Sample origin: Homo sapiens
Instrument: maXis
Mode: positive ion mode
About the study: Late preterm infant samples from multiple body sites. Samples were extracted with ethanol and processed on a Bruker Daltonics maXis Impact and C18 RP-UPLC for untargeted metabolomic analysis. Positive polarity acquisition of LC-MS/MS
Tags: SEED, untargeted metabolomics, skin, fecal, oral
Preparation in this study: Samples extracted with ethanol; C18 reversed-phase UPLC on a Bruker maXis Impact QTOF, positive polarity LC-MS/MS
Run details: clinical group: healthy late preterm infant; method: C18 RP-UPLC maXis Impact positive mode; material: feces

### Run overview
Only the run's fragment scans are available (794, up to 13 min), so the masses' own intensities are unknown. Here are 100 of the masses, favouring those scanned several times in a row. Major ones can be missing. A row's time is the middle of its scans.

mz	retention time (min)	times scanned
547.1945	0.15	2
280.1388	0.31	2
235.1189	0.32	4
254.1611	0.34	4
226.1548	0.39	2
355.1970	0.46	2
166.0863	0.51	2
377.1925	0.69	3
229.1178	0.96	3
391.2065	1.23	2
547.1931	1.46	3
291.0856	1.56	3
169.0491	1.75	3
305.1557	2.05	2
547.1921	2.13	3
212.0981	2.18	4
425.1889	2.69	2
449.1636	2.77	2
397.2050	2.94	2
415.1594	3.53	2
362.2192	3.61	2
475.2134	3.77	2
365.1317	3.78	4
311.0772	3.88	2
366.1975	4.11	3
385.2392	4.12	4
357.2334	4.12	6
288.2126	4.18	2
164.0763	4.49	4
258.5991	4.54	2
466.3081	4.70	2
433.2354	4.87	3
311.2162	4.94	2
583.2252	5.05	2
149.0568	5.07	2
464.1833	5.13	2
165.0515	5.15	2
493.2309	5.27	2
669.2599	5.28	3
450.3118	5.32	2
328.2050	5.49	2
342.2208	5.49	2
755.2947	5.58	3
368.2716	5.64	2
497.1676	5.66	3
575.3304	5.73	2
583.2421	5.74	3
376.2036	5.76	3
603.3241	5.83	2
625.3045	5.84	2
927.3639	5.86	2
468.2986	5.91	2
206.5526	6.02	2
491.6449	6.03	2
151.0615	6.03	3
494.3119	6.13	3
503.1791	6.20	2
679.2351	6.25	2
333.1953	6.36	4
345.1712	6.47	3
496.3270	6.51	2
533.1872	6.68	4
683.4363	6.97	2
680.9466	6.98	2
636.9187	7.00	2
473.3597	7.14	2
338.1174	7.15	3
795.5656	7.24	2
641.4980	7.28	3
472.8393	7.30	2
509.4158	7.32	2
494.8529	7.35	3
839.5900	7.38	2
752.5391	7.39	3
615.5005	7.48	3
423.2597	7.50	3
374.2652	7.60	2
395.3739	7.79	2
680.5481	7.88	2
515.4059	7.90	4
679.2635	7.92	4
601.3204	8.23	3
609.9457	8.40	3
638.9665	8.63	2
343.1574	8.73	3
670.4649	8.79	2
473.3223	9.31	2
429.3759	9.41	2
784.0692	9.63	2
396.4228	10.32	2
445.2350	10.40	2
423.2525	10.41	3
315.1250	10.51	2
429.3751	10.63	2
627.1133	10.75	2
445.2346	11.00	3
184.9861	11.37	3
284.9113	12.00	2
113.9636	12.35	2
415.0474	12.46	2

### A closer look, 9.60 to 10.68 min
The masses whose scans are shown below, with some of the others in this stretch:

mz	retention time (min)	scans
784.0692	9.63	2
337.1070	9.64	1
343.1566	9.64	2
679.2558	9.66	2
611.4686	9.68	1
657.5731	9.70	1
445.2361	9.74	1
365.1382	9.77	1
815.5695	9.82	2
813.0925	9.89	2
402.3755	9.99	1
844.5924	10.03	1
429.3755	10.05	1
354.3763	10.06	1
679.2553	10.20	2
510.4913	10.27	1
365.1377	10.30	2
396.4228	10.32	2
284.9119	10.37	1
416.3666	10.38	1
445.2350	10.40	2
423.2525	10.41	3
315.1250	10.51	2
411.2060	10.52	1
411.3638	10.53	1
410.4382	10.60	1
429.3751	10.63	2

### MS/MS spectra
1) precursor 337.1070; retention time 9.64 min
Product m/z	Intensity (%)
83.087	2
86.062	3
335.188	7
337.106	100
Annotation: Ion formula probably C18H18NaO5+. A better scan would help confirm this.

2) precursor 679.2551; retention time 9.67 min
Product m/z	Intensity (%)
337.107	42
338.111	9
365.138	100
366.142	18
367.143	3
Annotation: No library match. Ranked ion formulas (unconfirmed): C33H43O15+, score 0.28; C31H44NaO15+, score 0.11.

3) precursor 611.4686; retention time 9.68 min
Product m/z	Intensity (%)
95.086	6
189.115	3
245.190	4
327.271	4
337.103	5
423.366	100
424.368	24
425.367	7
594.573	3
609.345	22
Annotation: Ion C39H63O5+, likely [M+H]+ of C39H62O5; structure open. Class: Prenol lipids.
Fragment ions: 425.367: C26H49O4+; 423.366: C30H47O+; 327.271: C23H35O+; 95.086: C7H11+

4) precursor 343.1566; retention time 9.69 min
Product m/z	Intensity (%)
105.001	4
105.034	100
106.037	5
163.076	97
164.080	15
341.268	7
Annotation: [M+H]+ of C20H22O5; best candidate, uncertain: Di(propylene glycol) dibenzoate, CC(COCC(C)OC(=O)c1ccccc1)OC(=O)c1ccccc1. Class: Benzene and substituted derivatives.
Fragment ions: 163.076: C10H11O2+; 105.034: C7H5O+
Chance of each structure for C20H22O5 [M+H]+: 61% Di(propylene glycol) dibenzoate, CC(COCC(C)OC(=O)c1ccccc1)OC(=O)c1ccccc1; 11% 2-(2-benzoyloxypropoxy)propyl benzoate, CC(COC(=O)c1ccccc1)OCC(C)OC(=O)c1ccccc1; 10% 3-(3-benzoyloxypropoxy)propyl benzoate, O=C(OCCCOCCCOC(=O)c1ccccc1)c1ccccc1; 9% 2-(1-benzoyloxypropan-2-yloxy)propyl benzoate, CC(COC(=O)c1ccccc1)OC(C)COC(=O)c1ccccc1; 9% something else

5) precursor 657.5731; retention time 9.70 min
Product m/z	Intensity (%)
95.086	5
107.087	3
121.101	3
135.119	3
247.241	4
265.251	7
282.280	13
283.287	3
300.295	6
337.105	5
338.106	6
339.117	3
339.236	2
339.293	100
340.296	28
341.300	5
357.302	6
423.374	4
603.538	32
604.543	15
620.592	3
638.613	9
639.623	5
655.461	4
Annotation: Ion formula probably C39H77O7+.
Fragment ions: 603.538: C39H71O4+ loss of 3 H2O; 357.302: C21H41O4+; 339.293: C21H39O3+; 265.251: C18H33O+; 95.086: C7H11+

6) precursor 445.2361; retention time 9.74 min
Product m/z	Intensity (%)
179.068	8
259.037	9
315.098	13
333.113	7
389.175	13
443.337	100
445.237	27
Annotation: Ion formula probably C20H39NaO7P+. A better scan would help confirm this. Much of the strong signal is not assigned to this ion.

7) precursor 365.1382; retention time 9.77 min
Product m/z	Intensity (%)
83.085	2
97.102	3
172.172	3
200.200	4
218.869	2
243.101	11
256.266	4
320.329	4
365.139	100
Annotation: Ion formula probably C20H22NaO5+. A better scan would help confirm this.

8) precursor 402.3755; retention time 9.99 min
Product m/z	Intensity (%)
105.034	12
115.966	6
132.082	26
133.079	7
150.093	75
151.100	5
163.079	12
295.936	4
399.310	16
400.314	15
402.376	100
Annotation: Ion formula probably C27H48NO+. A better scan would help confirm this.

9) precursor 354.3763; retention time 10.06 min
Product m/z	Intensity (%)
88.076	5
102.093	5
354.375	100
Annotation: Tentatively N-undecyldodecanamide, CCCCCCCCCCCNC(=O)CCCCCCCCCCC or a related isomer (C23H47NO, [M+H]+). Class: Fatty Acyls. A better scan would help confirm this.
Fragment ions: 354.375: C23H48NO+ (precursor); 102.093: C5H12NO+; 88.076: C4H10NO+

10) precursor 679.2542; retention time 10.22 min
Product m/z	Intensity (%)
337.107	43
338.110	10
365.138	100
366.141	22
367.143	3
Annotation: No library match. Ranked ion formulas (unconfirmed): C31H44NaO15+, score 0.08.

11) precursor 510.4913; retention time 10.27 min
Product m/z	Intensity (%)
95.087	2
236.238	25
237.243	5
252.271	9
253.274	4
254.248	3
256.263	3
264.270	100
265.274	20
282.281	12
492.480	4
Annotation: A weak lead: Cer 32:1;O2, C32H63NO3, [M+H]+.
Fragment ions: 282.281: C18H36NO+; 264.270: C18H34N+; 236.238: C16H30N+

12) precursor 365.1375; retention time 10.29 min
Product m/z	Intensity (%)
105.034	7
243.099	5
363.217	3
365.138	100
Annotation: Tentatively Di(propylene glycol) dibenzoate, CC(COCC(C)OC(=O)c1ccccc1)OC(=O)c1ccccc1 or a related isomer (C20H22O5, [M+Na]+).
Fragment ions: 365.138: C20H22NaO5+ (precursor); 105.034: C7H5O+
Chance of each structure for C20H22O5 [M+Na]+: 23% Di(propylene glycol) dibenzoate, CC(COCC(C)OC(=O)c1ccccc1)OC(=O)c1ccccc1; 11% [2-(benzoyloxymethyl)-2-(hydroxymethyl)butyl] benzoate, CCC(CO)(COC(=O)c1ccccc1)COC(=O)c1ccccc1; 7% 3-(3-benzoyloxypropoxy)propyl benzoate, O=C(OCCCOCCCOC(=O)c1ccccc1)c1ccccc1; 5% 1-(1-benzoyloxypropoxy)propyl benzoate, CCC(OC(=O)c1ccccc1)OC(CC)OC(=O)c1ccccc1; 4% 2-(2-benzoyloxypropoxy)propyl benzoate, CC(COC(=O)c1ccccc1)OCC(C)OC(=O)c1ccccc1; 50% something else

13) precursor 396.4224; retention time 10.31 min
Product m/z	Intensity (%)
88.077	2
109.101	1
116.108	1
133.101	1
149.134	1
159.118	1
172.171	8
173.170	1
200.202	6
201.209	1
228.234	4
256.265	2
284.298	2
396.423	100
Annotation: Tentatively N-octyloctadecanamide, CCCCCCCCCCCCCCCCCC(=O)NCCCCCCCC or a related isomer (C26H53NO, [M+H]+). Class: Fatty Acyls.
Fragment ions: 396.423: C26H54NO+ (precursor); 256.265: C16H34NO+; 228.234: C14H30NO+; 200.202: C12H26NO+; 172.171: C10H22NO+; 116.108: C6H14NO+; 109.101: C8H13+; 88.077: C4H10NO+
Chance of each structure for C26H53NO [M+H]+: 13% N-octyloctadecanamide, CCCCCCCCCCCCCCCCCC(=O)NCCCCCCCC; 12% N-hexadecyldecanamide, CCCCCCCCCCCCCCCCNC(=O)CCCCCCCCC; 7% 16-methyl-N-octylheptadecanamide, CCCCCCCCNC(=O)CCCCCCCCCCCCCCC(C)C; 4% N,N-dioctyldecanamide, CCCCCCCCCC(=O)N(CCCCCCCC)CCCCCCCC; 64% something else

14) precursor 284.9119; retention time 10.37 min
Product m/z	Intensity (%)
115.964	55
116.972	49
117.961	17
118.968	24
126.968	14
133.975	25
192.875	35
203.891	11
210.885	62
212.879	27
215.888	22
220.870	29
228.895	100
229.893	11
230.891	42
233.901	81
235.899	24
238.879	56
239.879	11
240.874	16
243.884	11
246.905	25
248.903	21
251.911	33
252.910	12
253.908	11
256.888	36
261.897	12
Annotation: Likely inorganic or metal-containing ion.

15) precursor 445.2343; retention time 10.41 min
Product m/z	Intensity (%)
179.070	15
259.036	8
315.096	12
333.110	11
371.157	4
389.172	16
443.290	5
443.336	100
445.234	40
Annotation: Ion formula probably C20H39NaO7P+.

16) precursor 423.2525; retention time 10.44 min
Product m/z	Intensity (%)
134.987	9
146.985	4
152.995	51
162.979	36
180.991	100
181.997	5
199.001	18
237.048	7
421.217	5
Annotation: Ion C20H40O7P+, likely [M+H]+ of C20H39O7P; structure open. A better scan would help confirm this.
Fragment ions: 180.991: C4H6O6P+; 162.979: C4H4O5P+; 152.995: C3H6O5P+; 146.985: C4H4O4P+
Chance of each structure for C20H39O7P [M+H]+: 30% dibutyl 2-dibutoxyphosphorylbutanedioate, CCCCOC(=O)CC(C(=O)OCCCC)P(=O)(OCCCC)OCCCC; 11% (1,4-dioctoxy-1,4-dioxobutan-2-yl)phosphonic acid, CCCCCCCCOC(=O)CC(C(=O)OCCCCCCCC)P(=O)(O)O; 59% something else

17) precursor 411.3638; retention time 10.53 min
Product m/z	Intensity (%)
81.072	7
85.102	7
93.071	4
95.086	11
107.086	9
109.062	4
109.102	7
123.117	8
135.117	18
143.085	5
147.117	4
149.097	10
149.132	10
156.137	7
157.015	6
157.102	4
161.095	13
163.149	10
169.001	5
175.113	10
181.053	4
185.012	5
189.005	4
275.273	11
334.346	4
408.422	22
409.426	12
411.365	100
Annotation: Ion C29H47O+, likely [M+H]+ of C29H46O; structure open. Class: Steroids and steroid derivatives. A better scan would help confirm this.
Fragment ions: 411.365: C29H47O+ (precursor); 275.273: C20H35+; 175.113: C12H15O+; 163.149: C12H19+; 161.095: C11H13O+; 157.102: C12H13+; 149.132: C11H17+; 149.097: C10H13O+; 147.117: C11H15+; 143.085: C11H11+; 135.117: C10H15+; 123.117: C9H15+; 109.102: C8H13+; 107.086: C8H11+; 95.086: C7H11+; 93.071: C7H9+; 85.102: C6H13+
Chance of each structure for C29H46O [M+H]+: 32% Stigmasta-4,6-dien-3-one, CCC(CCC(C)C1CCC2C3C=CC4=CC(=O)CCC4(C)C3CCC12C)C(C)C; 6% Stigmasta-3,5-dien-7-one, CCC(CCC(C)C1CCC2C3C(=O)C=C4C=CCCC4(C)C3CCC12C)C(C)C; 62% something else

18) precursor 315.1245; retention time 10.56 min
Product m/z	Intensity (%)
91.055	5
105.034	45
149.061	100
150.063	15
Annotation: Likely Diethylene glycol dibenzoate, O=C(OCCOCCOC(=O)c1ccccc1)c1ccccc1 or a close isomer (C18H18O5, [M+H]+).
Fragment ions: 149.061: C9H9O2+; 105.034: C7H5O+; 91.055: C7H7+
Chance of each structure for C18H18O5 [M+H]+: 45% Diethylene glycol dibenzoate, O=C(OCCOCCOC(=O)c1ccccc1)c1ccccc1; 55% something else

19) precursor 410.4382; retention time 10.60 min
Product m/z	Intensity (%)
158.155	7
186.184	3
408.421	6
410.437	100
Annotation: Ion formula probably C27H56NO+. A better scan would help confirm this.
Fragment ions: 410.437: C27H56NO+ (precursor); 186.184: C11H24NO+; 158.155: C9H20NO+
Chance of each structure for C27H55NO [M+H]+: 10% 2-pentyl-N-propylnonadecanamide, CCCCCCCCCCCCCCCCCC(CCCCC)C(=O)NCCC; 90% something else

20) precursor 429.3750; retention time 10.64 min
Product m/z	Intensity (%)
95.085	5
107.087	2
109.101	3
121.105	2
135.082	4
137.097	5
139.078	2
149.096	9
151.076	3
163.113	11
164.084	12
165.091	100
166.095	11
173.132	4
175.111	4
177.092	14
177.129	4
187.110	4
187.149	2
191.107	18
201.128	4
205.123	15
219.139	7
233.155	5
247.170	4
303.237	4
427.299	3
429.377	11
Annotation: Ion formula C29H49O2+; adduct and structure open. Class: Prenol lipids. A better scan would help confirm this.
Fragment ions: 233.155: C15H21O2+; 219.139: C14H19O2+; 205.123: C13H17O2+; 191.107: C12H15O2+; 187.110: C13H15O+; 177.092: C11H13O2+; 175.111: C12H15O+; 165.091: C10H13O2+; 163.113: C11H15O+; 149.096: C10H13O+; 137.097: C9H13O+; 95.085: C7H11+

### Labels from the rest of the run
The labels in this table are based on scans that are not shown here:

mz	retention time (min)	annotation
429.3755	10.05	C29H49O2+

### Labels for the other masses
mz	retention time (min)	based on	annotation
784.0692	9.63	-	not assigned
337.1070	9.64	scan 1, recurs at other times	tentatively C18H18NaO5+ (perhaps background, or a peak's tail)
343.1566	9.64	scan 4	tentatively Di(propylene glycol) dibenzoate, C20H22O5 [M+H]+, usually a lab contaminant
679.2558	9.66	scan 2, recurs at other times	not assigned (perhaps background, or a peak's tail)
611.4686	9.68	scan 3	probably C39H62O5 [M+H]+
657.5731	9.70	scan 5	tentatively C39H77O7+
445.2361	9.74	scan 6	tentatively C20H39NaO7P+ (the spectrum may be mixed)
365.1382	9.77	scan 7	tentatively C20H22NaO5+
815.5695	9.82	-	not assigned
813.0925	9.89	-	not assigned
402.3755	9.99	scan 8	tentatively C27H48NO+
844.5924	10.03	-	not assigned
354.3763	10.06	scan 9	tentatively N-undecyldodecanamide or an isomer, C23H47NO [M+H]+
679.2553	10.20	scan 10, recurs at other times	not assigned (perhaps background, or a peak's tail)
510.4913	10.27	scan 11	tentatively Cer 32:1;O2, C32H63NO3 [M+H]+
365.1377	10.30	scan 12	tentatively Di(propylene glycol) dibenzoate or an isomer, C20H22O5 [M+Na]+, usually a lab contaminant
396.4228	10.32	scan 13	tentatively N-octyloctadecanamide or an isomer, C26H53NO [M+H]+, usually a lab contaminant
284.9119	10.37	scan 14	probably an inorganic or metal-containing ion
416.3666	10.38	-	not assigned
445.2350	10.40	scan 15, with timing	probably [M+Na]+ of the molecule that gives 423.2525 (C20H39O7P)
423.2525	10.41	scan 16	probably C20H39O7P [M+H]+
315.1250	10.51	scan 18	likely Diethylene glycol dibenzoate or an isomer, C18H18O5 [M+H]+, usually a lab contaminant
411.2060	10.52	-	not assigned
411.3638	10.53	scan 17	probably C29H46O [M+H]+
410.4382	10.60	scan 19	tentatively C27H56NO+
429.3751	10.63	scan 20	probably C29H49O2+

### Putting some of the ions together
- At 10.41 min, 2 masses probably come from one molecule, C20H39O7P: 423.2525 [M+H]+ and 445.2350 [M+Na]+.